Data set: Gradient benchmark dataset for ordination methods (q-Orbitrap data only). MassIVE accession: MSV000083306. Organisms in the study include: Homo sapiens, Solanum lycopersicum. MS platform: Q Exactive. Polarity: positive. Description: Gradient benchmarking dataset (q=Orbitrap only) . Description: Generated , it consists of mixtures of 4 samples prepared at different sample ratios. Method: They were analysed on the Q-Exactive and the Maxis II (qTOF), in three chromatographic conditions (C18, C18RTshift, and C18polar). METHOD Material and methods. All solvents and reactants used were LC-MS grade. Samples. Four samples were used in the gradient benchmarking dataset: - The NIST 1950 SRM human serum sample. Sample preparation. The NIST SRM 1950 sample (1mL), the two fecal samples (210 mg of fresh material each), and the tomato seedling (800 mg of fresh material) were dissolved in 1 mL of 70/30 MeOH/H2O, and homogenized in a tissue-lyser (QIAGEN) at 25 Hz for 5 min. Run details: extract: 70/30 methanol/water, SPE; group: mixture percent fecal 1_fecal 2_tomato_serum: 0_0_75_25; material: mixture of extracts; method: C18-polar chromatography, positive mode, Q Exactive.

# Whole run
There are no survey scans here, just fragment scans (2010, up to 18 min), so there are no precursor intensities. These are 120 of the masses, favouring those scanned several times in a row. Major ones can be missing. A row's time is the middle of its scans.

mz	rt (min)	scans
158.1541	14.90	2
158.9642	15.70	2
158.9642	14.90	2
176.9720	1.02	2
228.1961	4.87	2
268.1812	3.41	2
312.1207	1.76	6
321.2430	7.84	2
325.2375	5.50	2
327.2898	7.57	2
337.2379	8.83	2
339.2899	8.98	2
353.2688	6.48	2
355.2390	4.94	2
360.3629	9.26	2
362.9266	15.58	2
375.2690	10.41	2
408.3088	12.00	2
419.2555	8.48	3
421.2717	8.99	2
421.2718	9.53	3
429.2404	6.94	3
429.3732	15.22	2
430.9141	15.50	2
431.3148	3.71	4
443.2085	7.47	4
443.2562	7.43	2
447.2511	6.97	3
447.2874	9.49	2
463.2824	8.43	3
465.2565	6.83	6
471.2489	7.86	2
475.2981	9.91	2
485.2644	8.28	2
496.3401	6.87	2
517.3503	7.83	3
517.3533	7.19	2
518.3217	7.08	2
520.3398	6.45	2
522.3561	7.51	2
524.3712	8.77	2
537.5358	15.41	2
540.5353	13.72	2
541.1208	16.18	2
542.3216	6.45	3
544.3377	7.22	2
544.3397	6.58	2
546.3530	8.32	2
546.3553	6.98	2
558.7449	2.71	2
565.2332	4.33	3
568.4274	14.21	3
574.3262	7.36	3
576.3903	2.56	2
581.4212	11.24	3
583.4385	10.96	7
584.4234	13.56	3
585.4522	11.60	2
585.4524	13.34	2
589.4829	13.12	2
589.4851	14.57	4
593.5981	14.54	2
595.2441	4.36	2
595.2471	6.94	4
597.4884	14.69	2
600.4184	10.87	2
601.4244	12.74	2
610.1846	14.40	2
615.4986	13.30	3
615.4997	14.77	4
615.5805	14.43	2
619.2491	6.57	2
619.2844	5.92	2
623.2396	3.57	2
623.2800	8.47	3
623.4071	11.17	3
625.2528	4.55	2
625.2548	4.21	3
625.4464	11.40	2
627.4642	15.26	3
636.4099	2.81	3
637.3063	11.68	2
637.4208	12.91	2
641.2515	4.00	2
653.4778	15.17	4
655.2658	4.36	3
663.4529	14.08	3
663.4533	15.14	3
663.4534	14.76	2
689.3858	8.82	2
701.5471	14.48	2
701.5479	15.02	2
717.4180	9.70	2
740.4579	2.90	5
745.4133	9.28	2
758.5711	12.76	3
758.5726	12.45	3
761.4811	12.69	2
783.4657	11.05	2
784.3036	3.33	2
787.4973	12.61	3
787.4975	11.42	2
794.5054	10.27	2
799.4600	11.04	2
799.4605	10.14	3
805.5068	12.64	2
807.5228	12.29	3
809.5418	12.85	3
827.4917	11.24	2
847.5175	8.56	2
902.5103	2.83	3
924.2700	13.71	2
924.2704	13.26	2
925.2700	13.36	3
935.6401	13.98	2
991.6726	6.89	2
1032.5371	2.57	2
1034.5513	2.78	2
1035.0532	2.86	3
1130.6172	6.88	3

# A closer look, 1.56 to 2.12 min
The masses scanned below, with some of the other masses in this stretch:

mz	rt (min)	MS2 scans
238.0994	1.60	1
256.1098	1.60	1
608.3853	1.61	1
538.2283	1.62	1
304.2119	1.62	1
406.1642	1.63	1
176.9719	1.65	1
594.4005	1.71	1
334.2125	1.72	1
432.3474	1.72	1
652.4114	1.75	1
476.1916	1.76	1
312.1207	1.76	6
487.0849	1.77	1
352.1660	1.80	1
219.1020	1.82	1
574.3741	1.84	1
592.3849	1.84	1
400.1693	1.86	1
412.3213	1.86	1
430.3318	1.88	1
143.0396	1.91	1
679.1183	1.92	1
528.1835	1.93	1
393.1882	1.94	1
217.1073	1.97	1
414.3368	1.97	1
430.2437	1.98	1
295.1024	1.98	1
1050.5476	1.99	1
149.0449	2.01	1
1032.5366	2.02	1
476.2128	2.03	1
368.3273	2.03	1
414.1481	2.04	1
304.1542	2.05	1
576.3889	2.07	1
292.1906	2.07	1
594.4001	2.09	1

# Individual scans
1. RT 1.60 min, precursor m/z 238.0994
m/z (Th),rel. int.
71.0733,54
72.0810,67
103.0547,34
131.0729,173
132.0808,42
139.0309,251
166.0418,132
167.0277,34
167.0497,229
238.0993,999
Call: Ion formula C13H17ClNO+; adduct and structure open. Estimated probability 1.00. Likely class: Oxazinanes.
Peak assignments: 72.0810 = C4H10N+ | 103.0547 = C8H7+ | 131.0729 = C9H9N+• | 132.0808 = C9H10N+ | 139.0309 = C8H8Cl+ (C5H9NO lost) | 166.0418 = C9H9ClN+ (C4H8O lost) | 167.0497 = C9H10ClN+• | 238.0993 = precursor

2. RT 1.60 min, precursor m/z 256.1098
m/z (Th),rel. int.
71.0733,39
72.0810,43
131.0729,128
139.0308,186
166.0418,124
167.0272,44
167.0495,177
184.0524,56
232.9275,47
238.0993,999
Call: Putatively Radafaxine (C13H18ClNO2, [M+H]+): CC1NC(C)(C)COC1(O)c1cccc(Cl)c1 The spectrum does not separate it from hydroxybupropion (CC(NC(C)(C)CO)C(=O)c1cccc(Cl)c1).
Peak assignments: 72.0810 = C4H10N+ | 131.0729 = C9H9N+• | 139.0308 = C8H8Cl+ | 166.0418 = C9H9ClN+ (C4H10O2 lost) | 167.0495 = C9H10ClN+• | 184.0524 = C9H11ClNO+ (C4H8O lost) | 238.0993 = C13H17ClNO+ (H2O lost)

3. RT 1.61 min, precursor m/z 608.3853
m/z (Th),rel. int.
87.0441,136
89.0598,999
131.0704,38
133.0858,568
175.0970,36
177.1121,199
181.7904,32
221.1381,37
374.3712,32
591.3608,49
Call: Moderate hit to HO-PEG13-OH, C(COCCOCCOCCOCCOCCOCCOCCOCCOCCO)OCCOCCOCCO; C26H54O14 as [M+NH4]+. The formula is firmer than the structure.
Peak assignments: 87.0441 = C4H7O2+ | 89.0598 = C4H9O2+ | 133.0858 = C6H13O3+ | 177.1121 = C8H17O4+ | 221.1381 = C10H21O5+

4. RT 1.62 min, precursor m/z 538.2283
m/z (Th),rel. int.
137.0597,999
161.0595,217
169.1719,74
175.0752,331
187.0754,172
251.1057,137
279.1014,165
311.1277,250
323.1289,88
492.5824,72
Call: [M+NH4]+ of C26H32O11. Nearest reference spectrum Dehydrodiconiferyl alcohol 4-O-beta-D-glucopyranoside, COc1cc(C2Oc3c(OC)cc(C=CCO)cc3C2CO)ccc1OC1OC(CO)C(O)C(O)C1O; the fit is partial, so an isomer is as likely.
Peak assignments: 137.0597 = C8H9O2+ | 161.0595 = C10H9O2+ | 175.0752 = C11H11O2+ | 187.0754 = C12H11O2+ | 279.1014 = C18H15O3+ | 311.1277 = C19H19O4+

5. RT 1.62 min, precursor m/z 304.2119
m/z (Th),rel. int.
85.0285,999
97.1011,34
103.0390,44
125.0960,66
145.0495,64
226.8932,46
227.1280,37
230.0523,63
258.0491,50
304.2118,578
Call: [M+H]+ of CAR 8:0;O, C15H29NO5 (rule-based lipid annotation).
Peak assignments: 85.0285 = C4H5O2+ | 103.0390 = C4H7O3+ | 125.0960 = C8H13O+ | 145.0495 = C6H9O4+ | 304.2118 = precursor

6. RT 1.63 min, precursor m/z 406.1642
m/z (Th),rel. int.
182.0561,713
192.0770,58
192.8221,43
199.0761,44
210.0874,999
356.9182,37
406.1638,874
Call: Tentative composition C19H25ClN5O3+. Estimated probability 0.57.
Peak assignments: 182.0561 = C7H8N3O3+ | 192.0770 = C9H10N3O2+ | 199.0761 = C13H11O2+ | 210.0874 = C9H12N3O3+ | 406.1638 = precursor

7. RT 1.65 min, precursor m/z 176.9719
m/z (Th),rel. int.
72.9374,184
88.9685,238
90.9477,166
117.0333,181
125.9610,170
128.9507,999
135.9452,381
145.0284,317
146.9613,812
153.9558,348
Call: Reads as iron adduct ion (FeC4H6N2ONa+). Estimated probability 0.93.

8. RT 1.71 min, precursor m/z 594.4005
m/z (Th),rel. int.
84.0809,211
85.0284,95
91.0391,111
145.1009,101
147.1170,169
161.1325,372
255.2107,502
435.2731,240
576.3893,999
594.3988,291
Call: Ion C33H56NO8+, likely [M+H]+ of C33H55NO8; structure open. Estimated probability 0.97.
Structure candidates for C33H55NO8 [M+H]+, most likely first: CC1CNC2(OC3CC4C5CCC6CC(OC7OC(CO)C(O)C(O)C7O)CCC6(C)C5CCC4(C)C3C2C)C(O)C1 (in silico), p=0.12 | not listed, p=0.88
Peak assignments: 84.0809 = C5H10N+ | 85.0284 = C4H5O2+ | 91.0391 = C3H7O3+ | 145.1009 = C11H13+ | 147.1170 = C11H15+ | 161.1325 = C12H17+ | 255.2107 = C19H27+ | 435.2731 = C25H39O6+ | 576.3893 = C33H54NO7+ (H2O lost) | 594.3988 = precursor

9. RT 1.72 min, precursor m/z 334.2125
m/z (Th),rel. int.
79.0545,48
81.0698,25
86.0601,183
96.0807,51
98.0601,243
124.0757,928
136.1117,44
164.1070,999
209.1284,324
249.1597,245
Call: Ion C18H28N3O3+, likely [M+H]+ of C18H27N3O3; structure open. Estimated probability 0.92.
Structure candidates for C18H27N3O3 [M+H]+, most likely first: O=C1CCCN1C=CCC(CCN1CCCC1=O)N1CCCC1=O (in silico), p=0.07 | O=C1CCCN1C1CC(N2CCCC2=O)CC(N2CCCC2=O)C1 (in silico), p=0.03 | not listed, p=0.90
Peak assignments: 79.0545 = C6H7+ | 86.0601 = C4H8NO+ | 96.0807 = C6H10N+ | 98.0601 = C5H8NO+ | 124.0757 = C7H10NO+ | 136.1117 = C9H14N+ | 164.1070 = C10H14NO+ | 209.1284 = C11H17N2O2+ | 249.1597 = C14H21N2O2+ (C4H7NO lost)

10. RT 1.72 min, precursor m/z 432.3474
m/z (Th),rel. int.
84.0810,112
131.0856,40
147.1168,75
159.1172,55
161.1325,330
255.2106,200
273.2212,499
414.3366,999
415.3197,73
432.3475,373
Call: Ion C27H46NO3+, likely [M+H]+ of C27H45NO3; structure open. Estimated probability 0.98.
Structure candidates for C27H45NO3 [M+H]+, most likely first: CC1CNC2(OC3CC4C5CCC6CC(O)CCC6(C)C5CCC4(C)C3C2C)C(O)C1, p=0.10 | not listed, p=0.90
Peak assignments: 84.0810 = C5H10N+ | 147.1168 = C11H15+ | 159.1172 = C12H15+ | 161.1325 = C12H17+ | 255.2106 = C19H27+ | 273.2212 = C19H29O+ | 414.3366 = C27H44NO2+ (H2O lost) | 415.3197 = C27H43O3+ (NH3 lost) | 432.3475 = precursor

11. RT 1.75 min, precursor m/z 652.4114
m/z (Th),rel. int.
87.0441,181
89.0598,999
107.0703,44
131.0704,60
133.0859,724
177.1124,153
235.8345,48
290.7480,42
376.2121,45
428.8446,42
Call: Likely HO-PEG14-OH, OCCOCCOCCOCCOCCOCCOCCOCCOCCOCCOCCOCCOCCOCCO or a close isomer (C28H58O15, [M+NH4]+). Estimated probability 0.81.
Structure candidates for C28H58O15 [M+NH4]+, most likely first: HO-PEG14-OH, OCCOCCOCCOCCOCCOCCOCCOCCOCCOCCOCCOCCOCCOCCO, p=0.43 | not listed, p=0.57
Peak assignments: 87.0441 = C4H7O2+ | 89.0598 = C4H9O2+ | 107.0703 = C4H11O3+ | 131.0704 = C6H11O3+ | 133.0859 = C6H13O3+ | 177.1124 = C8H17O4+

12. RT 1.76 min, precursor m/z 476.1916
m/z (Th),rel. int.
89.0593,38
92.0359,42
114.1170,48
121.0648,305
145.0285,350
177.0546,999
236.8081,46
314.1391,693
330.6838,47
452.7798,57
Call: Ion C24H30NO9+, likely [M+H]+ of C24H29NO9; structure open. Estimated probability 0.99.
Structure candidates for C24H29NO9 [M+H]+, most likely first: COc1cc(C=CC(=O)NCCc2ccc(O)cc2)ccc1OC1OC(CO)C(O)C(O)C1O, p=0.47 | N-feruloyl tyramine-4-O-glucoside, COc1cc(C=CC(=O)NCCc2ccc(OC3OC(CO)C(O)C(O)C3O)cc2)ccc1O, p=0.30 | not listed, p=0.23
Peak assignments: 121.0648 = C8H9O+ | 145.0285 = C9H5O2+ | 177.0546 = C10H9O3+ | 314.1391 = C18H20NO4+

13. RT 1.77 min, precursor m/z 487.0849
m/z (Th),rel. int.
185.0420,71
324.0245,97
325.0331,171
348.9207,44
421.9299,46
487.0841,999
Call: Ion formula C21H20NaO12+; adduct and structure open.

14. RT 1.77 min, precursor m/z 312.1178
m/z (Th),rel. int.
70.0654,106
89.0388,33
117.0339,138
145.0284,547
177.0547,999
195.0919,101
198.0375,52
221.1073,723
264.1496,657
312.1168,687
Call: Tentative composition C17H18N3OS+. Estimated probability 0.85. Likely class: Benzothiazepines. This scan alone may not settle the call.
Peak assignments: 70.0654 = C4H8N+ | 117.0339 = C8H5O+ | 195.0919 = C13H11N2+ | 198.0375 = C12H8NS+ | 221.1073 = C15H13N2+ (C2H5NOS lost) | 264.1496 = C17H18N3+ (OS lost) | 312.1168 = precursor

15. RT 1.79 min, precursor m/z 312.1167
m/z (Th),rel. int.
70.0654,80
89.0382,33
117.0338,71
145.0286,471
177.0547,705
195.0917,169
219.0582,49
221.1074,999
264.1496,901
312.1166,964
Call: [M+H]+ of C17H17N3OS, probably 6-piperazin-1-ylbenzo[b][1,4]benzothiazepine 11-oxide, O=S1c2ccccc2N=C(N2CCNCC2)c2ccccc21. This scan alone may not settle the call. Estimated probability 0.71.
Structure candidates for C17H17N3OS [M+H]+, most likely first: 6-piperazin-1-ylbenzo[b][1,4]benzothiazepine 11-oxide, O=S1c2ccccc2N=C(N2CCNCC2)c2ccccc21, p=0.71 | not listed, p=0.29
Peak assignments: 70.0654 = C4H8N+ | 117.0338 = C8H5O+ | 195.0917 = C13H11N2+ | 219.0582 = C11H11N2OS+ (C6H7N lost) | 221.1074 = C15H13N2+ (C2H5NOS lost) | 264.1496 = C17H18N3+ (OS lost) | 312.1166 = precursor

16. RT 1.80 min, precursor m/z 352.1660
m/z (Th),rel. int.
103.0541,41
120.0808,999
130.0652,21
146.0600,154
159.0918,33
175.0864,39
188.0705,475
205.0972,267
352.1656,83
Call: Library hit: H-phe-trp-oh; C20H21N3O3; [M+H]+; c1(CC(N)C(=O)NC(Cc2c[nH]c3ccccc23)C(=O)O)ccccc1.
Peak assignments: 103.0541 = C8H7+ | 120.0808 = C8H10N+ phenylalanine immonium | 130.0652 = C9H8N+ indolylmethyl (quinolinium) | 146.0600 = C9H8NO+ | 159.0918 = C10H11N2+ tryptophan immonium | 175.0864 = C10H11N2O+ | 188.0705 = C11H10NO2+ | 205.0972 = C11H13N2O2+ | 352.1656 = precursor

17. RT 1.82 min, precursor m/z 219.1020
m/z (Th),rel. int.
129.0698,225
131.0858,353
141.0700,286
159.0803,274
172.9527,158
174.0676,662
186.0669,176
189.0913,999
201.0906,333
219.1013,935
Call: Ion formula C13H15O3+; adduct and structure open. Estimated probability 1.00.
Peak assignments: 129.0698 = C10H9+ (C3H6O3 lost) | 131.0858 = C10H11+ (C3H4O3 lost) | 141.0700 = C11H9+ (C2H6O3 lost) | 159.0803 = C11H11O+ (C2H4O2 lost) | 174.0676 = C11H10O2+• | 186.0669 = C12H10O2+• | 189.0913 = C12H13O2+ (CH2O lost) | 201.0906 = C13H13O2+ (H2O lost) | 219.1013 = precursor

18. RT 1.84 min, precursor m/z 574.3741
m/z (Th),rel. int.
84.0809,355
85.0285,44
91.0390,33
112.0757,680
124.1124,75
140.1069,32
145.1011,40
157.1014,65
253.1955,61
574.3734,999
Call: Ion formula C33H52NO7+; adduct and structure open. Estimated probability 0.93.
Peak assignments: 84.0809 = C5H10N+ | 85.0285 = C4H5O2+ | 91.0390 = C3H7O3+ | 112.0757 = C6H10NO+ | 124.1124 = C8H14N+ | 140.1069 = C8H14NO+ | 145.1011 = C11H13+ | 157.1014 = C12H13+ | 253.1955 = C19H25+ | 574.3734 = precursor

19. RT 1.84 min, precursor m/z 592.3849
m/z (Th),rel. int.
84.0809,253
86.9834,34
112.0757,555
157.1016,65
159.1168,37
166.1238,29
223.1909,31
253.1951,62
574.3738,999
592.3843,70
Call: Ion C33H54NO8+, likely [M+H]+ of C33H53NO8; structure open. Estimated probability 0.78.
Peak assignments: 84.0809 = C5H10N+ | 112.0757 = C6H10NO+ | 157.1016 = C12H13+ | 253.1951 = C19H25+ | 574.3738 = C33H52NO7+ (H2O lost) | 592.3843 = precursor

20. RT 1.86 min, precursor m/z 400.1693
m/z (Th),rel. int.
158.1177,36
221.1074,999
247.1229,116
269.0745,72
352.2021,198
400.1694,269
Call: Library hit: Quetiapine Sulfoxide; C21H25N3O3S; [M+H]+; [O-][S+]1c2ccccc2N=C(N2CCN(CCOCCO)CC2)c2ccccc21.
Peak assignments: 158.1177 = C8H16NO2+ | 221.1074 = C15H13N2+ | 247.1229 = C17H15N2+ | 269.0745 = C15H13N2OS+ | 352.2021 = C21H26N3O2+ (OS lost) | 400.1694 = precursor

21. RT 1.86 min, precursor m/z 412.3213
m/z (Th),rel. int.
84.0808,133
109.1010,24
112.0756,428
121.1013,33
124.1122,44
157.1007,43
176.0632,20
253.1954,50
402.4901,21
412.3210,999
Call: Ion formula C27H42NO2+; adduct and structure open. Estimated probability 1.00.
Peak assignments: 84.0808 = C5H10N+ | 109.1010 = C8H13+ | 112.0756 = C6H10NO+ | 124.1122 = C8H14N+ | 157.1007 = C12H13+ | 253.1954 = C19H25+ | 412.3210 = precursor

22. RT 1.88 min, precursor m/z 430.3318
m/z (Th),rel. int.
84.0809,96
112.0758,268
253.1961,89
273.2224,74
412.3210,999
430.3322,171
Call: Ion formula C27H44NO3+; adduct and structure open. Estimated probability 1.00.
Peak assignments: 84.0809 = C5H10N+ | 112.0758 = C6H10NO+ | 253.1961 = C19H25+ | 273.2224 = C19H29O+ | 412.3210 = C27H42NO2+ (H2O lost) | 430.3322 = precursor

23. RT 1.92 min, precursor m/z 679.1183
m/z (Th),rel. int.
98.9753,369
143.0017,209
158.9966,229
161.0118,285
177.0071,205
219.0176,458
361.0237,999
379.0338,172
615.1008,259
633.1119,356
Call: Mass differences fit CH2O2 to 633.1119, CH2O2 + H2O to 615.1008. Formula: undetermined. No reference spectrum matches.

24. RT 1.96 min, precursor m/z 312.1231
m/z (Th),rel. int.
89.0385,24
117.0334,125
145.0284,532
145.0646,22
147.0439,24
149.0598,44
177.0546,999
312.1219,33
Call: Ion formula C18H18NO4+; adduct and structure open. Estimated probability 1.00.
Peak assignments: 117.0334 = C8H5O+ | 145.0284 = C9H5O2+ | 149.0598 = C9H9O2+ | 177.0546 = C10H9O3+ | 312.1219 = precursor

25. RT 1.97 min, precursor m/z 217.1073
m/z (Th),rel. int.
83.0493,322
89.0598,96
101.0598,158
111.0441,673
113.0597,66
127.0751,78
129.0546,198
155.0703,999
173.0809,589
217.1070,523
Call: Ion formula C10H17O5+; adduct and structure open. Estimated probability 0.99.
Peak assignments: 83.0493 = C5H7O+ | 89.0598 = C4H9O2+ | 101.0598 = C5H9O2+ | 111.0441 = C6H7O2+ | 113.0597 = C6H9O2+ | 127.0751 = C7H11O2+ (C3H6O3 lost) | 129.0546 = C6H9O3+ (C4H8O2 lost) | 155.0703 = C8H11O3+ (C2H6O2 lost) | 173.0809 = C8H13O4+ (C2H4O lost) | 217.1070 = precursor

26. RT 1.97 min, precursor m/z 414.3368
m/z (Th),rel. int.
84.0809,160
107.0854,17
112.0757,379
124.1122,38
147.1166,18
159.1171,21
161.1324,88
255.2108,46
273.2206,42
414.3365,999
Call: Ion formula C27H44NO2+; adduct and structure open. Estimated probability 1.00.
Peak assignments: 84.0809 = C5H10N+ | 107.0854 = C8H11+ | 112.0757 = C6H10NO+ | 124.1122 = C8H14N+ | 147.1166 = C11H15+ | 159.1171 = C12H15+ | 161.1324 = C12H17+ | 255.2108 = C19H27+ | 273.2206 = C19H29O+ | 414.3365 = precursor

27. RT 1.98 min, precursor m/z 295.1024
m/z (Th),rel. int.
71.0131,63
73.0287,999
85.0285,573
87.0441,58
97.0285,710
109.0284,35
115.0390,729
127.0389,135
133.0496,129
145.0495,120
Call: Ion formula C11H19O9+; adduct and structure open. Estimated probability 1.00.
Peak assignments: 71.0131 = C3H3O2+ | 73.0287 = C3H5O2+ | 85.0285 = C4H5O2+ | 87.0441 = C4H7O2+ | 97.0285 = C5H5O2+ | 115.0390 = C5H7O3+ | 127.0389 = C6H7O3+ | 133.0496 = C5H9O4+ | 145.0495 = C6H9O4+

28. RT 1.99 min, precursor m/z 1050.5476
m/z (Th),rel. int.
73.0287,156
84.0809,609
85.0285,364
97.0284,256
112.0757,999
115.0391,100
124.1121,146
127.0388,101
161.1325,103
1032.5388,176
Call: Ion C50H84NO22+, likely [M+H]+ of C50H83NO22; structure open. Estimated probability 0.82.
Peak assignments: 73.0287 = C3H5O2+ | 84.0809 = C5H10N+ | 85.0285 = C4H5O2+ | 97.0284 = C5H5O2+ | 112.0757 = C6H10NO+ | 115.0391 = C5H7O3+ | 124.1121 = C8H14N+ | 127.0388 = C6H7O3+ | 161.1325 = C12H17+ | 1032.5388 = C50H82NO21+ (H2O lost)

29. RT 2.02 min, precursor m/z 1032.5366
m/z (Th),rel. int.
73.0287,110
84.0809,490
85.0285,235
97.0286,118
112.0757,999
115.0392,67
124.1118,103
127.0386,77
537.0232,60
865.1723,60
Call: Comes out with scan 28, and together they fit one molecule, C50H83NO22, as [M+H]+ there and [M+H-H2O]+ here. Going by this scan only: Likely Dehydrotomatine, CC1CCC2(NC1)OC1CC3C4CC=C5CC(OC6OC(CO)C(OC7OC(CO)C(O)C(OC8OCC(O)C(O)C8O)C7OC7OC(CO)C(O)C(O)C7O)C(O)C6O)CCC5(C)C4CCC3(C)C1C2C or a close isomer (C50H81NO21, [M+H]+). This scan alone may not settle the call. Estimated probability 0.80.
Peak assignments: 73.0287 = C3H5O2+ | 84.0809 = C5H10N+ | 85.0285 = C4H5O2+ | 97.0286 = C5H5O2+ | 112.0757 = C6H10NO+ | 115.0392 = C5H7O3+ | 124.1118 = C8H14N+ | 127.0386 = C6H7O3+

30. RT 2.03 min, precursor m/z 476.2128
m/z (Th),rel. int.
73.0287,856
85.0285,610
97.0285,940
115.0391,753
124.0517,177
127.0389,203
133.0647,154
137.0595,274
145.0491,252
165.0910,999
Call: Tentatively Gein, C=CCc1ccc(OC2OC(COC3OCC(O)C(O)C3O)C(O)C(O)C2O)c(OC)c1 or a related isomer (C21H30O11, [M+NH4]+). Estimated probability 0.52.
Structure candidates for C21H30O11 [M+NH4]+, most likely first: Gein, C=CCc1ccc(OC2OC(COC3OCC(O)C(O)C3O)C(O)C(O)C2O)c(OC)c1, p=0.26 | not listed, p=0.74
Peak assignments: 73.0287 = C3H5O2+ | 85.0285 = C4H5O2+ | 97.0285 = C5H5O2+ | 115.0391 = C5H7O3+ | 124.0517 = C7H8O2+• | 127.0389 = C6H7O3+ | 133.0647 = C9H9O+ | 137.0595 = C8H9O2+ | 145.0491 = C6H9O4+ | 165.0910 = C10H13O2+

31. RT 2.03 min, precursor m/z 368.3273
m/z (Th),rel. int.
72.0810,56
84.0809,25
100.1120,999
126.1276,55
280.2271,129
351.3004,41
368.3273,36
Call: Ion formula C21H42N3O2+; adduct and structure open. Estimated probability 0.96.
Peak assignments: 72.0810 = C4H10N+ | 100.1120 = C6H14N+ | 126.1276 = C8H16N+ | 280.2271 = C17H30NO2+ (C4H12N2 lost) | 351.3004 = C21H39N2O2+ (NH3 lost) | 368.3273 = precursor

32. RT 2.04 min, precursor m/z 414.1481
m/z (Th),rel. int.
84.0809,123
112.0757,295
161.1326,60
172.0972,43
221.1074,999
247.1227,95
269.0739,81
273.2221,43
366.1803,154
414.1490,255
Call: Ion C21H24N3O4S+, likely [M+H]+ of C21H23N3O4S; structure open. Estimated probability 0.93. Likely class: Benzothiazepines.
Structure candidates for C21H23N3O4S [M+H]+, most likely first: O=C(O)COCCN1CCN(C2=Nc3ccccc3S(=O)c3ccccc32)CC1 (in silico), p=0.20 | not listed, p=0.80
Peak assignments: 84.0809 = C5H10N+ | 112.0757 = C6H10NO+ | 161.1326 = C12H17+ | 172.0972 = C8H14NO3+ | 221.1074 = C15H13N2+ | 247.1227 = C17H15N2+ | 269.0739 = C15H13N2OS+ | 366.1803 = C21H24N3O3+ (OS lost) | 414.1490 = precursor

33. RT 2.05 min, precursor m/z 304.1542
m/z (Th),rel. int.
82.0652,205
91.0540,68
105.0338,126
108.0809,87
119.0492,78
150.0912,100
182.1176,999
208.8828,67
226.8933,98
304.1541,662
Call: C17H21NO4, seen as [M+H]+. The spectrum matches Cocaine, COC(=O)C1C(OC(=O)c2ccccc2)CC2CCC1N2C (MSI level 2).
Peak assignments: 82.0652 = C5H8N+ | 91.0540 = C7H7+ | 105.0338 = C7H5O+ benzoyl | 108.0809 = C7H10N+ | 119.0492 = C8H7O+ | 150.0912 = C9H12NO+ | 182.1176 = C10H16NO2+ | 304.1541 = precursor

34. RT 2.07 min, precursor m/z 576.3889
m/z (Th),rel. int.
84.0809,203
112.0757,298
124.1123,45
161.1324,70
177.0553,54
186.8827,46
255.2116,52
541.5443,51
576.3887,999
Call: Tentative composition C33H54NO7+. Estimated probability 0.76.
Peak assignments: 84.0809 = C5H10N+ | 112.0757 = C6H10NO+ | 124.1123 = C8H14N+ | 161.1324 = C12H17+ | 177.0553 = C10H9O3+ | 255.2116 = C19H27+ | 576.3887 = precursor

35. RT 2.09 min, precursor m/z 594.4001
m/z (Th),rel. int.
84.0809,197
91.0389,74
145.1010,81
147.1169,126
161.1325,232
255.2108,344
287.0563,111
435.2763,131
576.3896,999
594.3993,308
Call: Ion C33H56NO8+, likely [M+H]+ of C33H55NO8; structure open. Estimated probability 0.97.
Structure candidates for C33H55NO8 [M+H]+, most likely first: CC1CNC2(OC3CC4C5CCC6CC(OC7OC(CO)C(O)C(O)C7O)CCC6(C)C5CCC4(C)C3C2C)C(O)C1 (in silico), p=0.12 | not listed, p=0.88
Peak assignments: 84.0809 = C5H10N+ | 91.0389 = C3H7O3+ | 145.1010 = C11H13+ | 147.1169 = C11H15+ | 161.1325 = C12H17+ | 255.2108 = C19H27+ | 576.3896 = C33H54NO7+ (H2O lost) | 594.3993 = precursor

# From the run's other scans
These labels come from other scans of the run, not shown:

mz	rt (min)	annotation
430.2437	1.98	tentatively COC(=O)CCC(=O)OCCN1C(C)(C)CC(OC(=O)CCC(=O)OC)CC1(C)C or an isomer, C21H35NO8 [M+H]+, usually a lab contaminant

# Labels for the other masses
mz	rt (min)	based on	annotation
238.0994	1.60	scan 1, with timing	probably [M+H-H2O]+ of the molecule that gives 256.1098 (putatively Radafaxine or an isomer)
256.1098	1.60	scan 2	putatively Radafaxine or an isomer, C13H18ClNO2 [M+H]+
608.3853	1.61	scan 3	tentatively HO-PEG13-OH or an isomer, C26H54O14 [M+NH4]+, usually a lab contaminant
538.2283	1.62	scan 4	tentatively Dehydrodiconiferyl alcohol 4-O-beta-D-glucopyranoside or an isomer, C26H32O11 [M+NH4]+
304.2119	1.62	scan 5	CAR 8:0;O, C15H29NO5 [M+H]+
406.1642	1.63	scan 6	tentatively C19H25ClN5O3+
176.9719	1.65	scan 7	probably an iron adduct ion
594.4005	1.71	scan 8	probably C33H55NO8 [M+H]+
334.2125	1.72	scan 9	probably C18H27N3O3 [M+H]+
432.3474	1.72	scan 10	probably C27H45NO3 [M+H]+
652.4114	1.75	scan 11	likely HO-PEG14-OH or an isomer, C28H58O15 [M+NH4]+, usually a lab contaminant
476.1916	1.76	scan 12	probably C24H29NO9 [M+H]+
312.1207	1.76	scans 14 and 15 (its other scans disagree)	likely 6-piperazin-1-ylbenzo[b][1,4]benzothiazepine 11-oxide, C17H17N3OS [M+H]+
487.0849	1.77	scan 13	probably C21H20NaO12+
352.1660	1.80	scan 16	putatively H-phe-trp-oh, C20H21N3O3 [M+H]+
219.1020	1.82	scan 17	C13H15O3+
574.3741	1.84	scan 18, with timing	probably [M+H-H2O]+ of the molecule that gives 592.3849 (C33H53NO8)
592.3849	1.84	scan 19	probably C33H53NO8 [M+H]+
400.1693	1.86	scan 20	putatively Quetiapine Sulfoxide, C21H25N3O3S [M+H]+
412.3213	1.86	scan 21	C27H42NO2+
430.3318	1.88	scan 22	C27H44NO3+
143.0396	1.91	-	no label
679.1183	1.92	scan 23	no label
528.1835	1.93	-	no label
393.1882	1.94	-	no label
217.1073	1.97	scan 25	C10H17O5+
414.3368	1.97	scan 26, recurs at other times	C27H44NO2+ (perhaps background, or a peak's tail)
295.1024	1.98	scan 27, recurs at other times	C11H19O9+ (perhaps background, or a peak's tail)
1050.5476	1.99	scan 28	probably C50H83NO22 [M+H]+
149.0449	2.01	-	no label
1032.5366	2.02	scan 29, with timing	likely Dehydrotomatine or an isomer, C50H81NO21 [M+H]+, though it may just be [M+H-H2O]+ of the molecule that gives 1050.5476 (C50H83NO22)
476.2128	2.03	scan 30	tentatively Gein or an isomer, C21H30O11 [M+NH4]+
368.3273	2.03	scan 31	C21H42N3O2+
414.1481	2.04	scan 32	probably C21H23N3O4S [M+H]+
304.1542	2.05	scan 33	putatively Cocaine, C17H21NO4 [M+H]+
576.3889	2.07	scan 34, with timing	probably [M+H-H2O]+ of the molecule that gives 594.4001 (C33H55NO8)
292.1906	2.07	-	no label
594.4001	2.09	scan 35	probably C33H55NO8 [M+H]+

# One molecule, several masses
- At 1.60 min, 2 masses probably come from one molecule, putatively Radafaxine or an isomer (C13H18ClNO2): 256.1098 [M+H]+ and 238.0994 [M+H-H2O]+.
- At 1.84 min, 2 masses probably come from one molecule, C33H53NO8: 592.3849 [M+H]+ and 574.3741 [M+H-H2O]+.
- At 2.09 min, 2 masses probably come from one molecule, C33H55NO8: 594.4001 [M+H]+ and 576.3889 [M+H-H2O]+.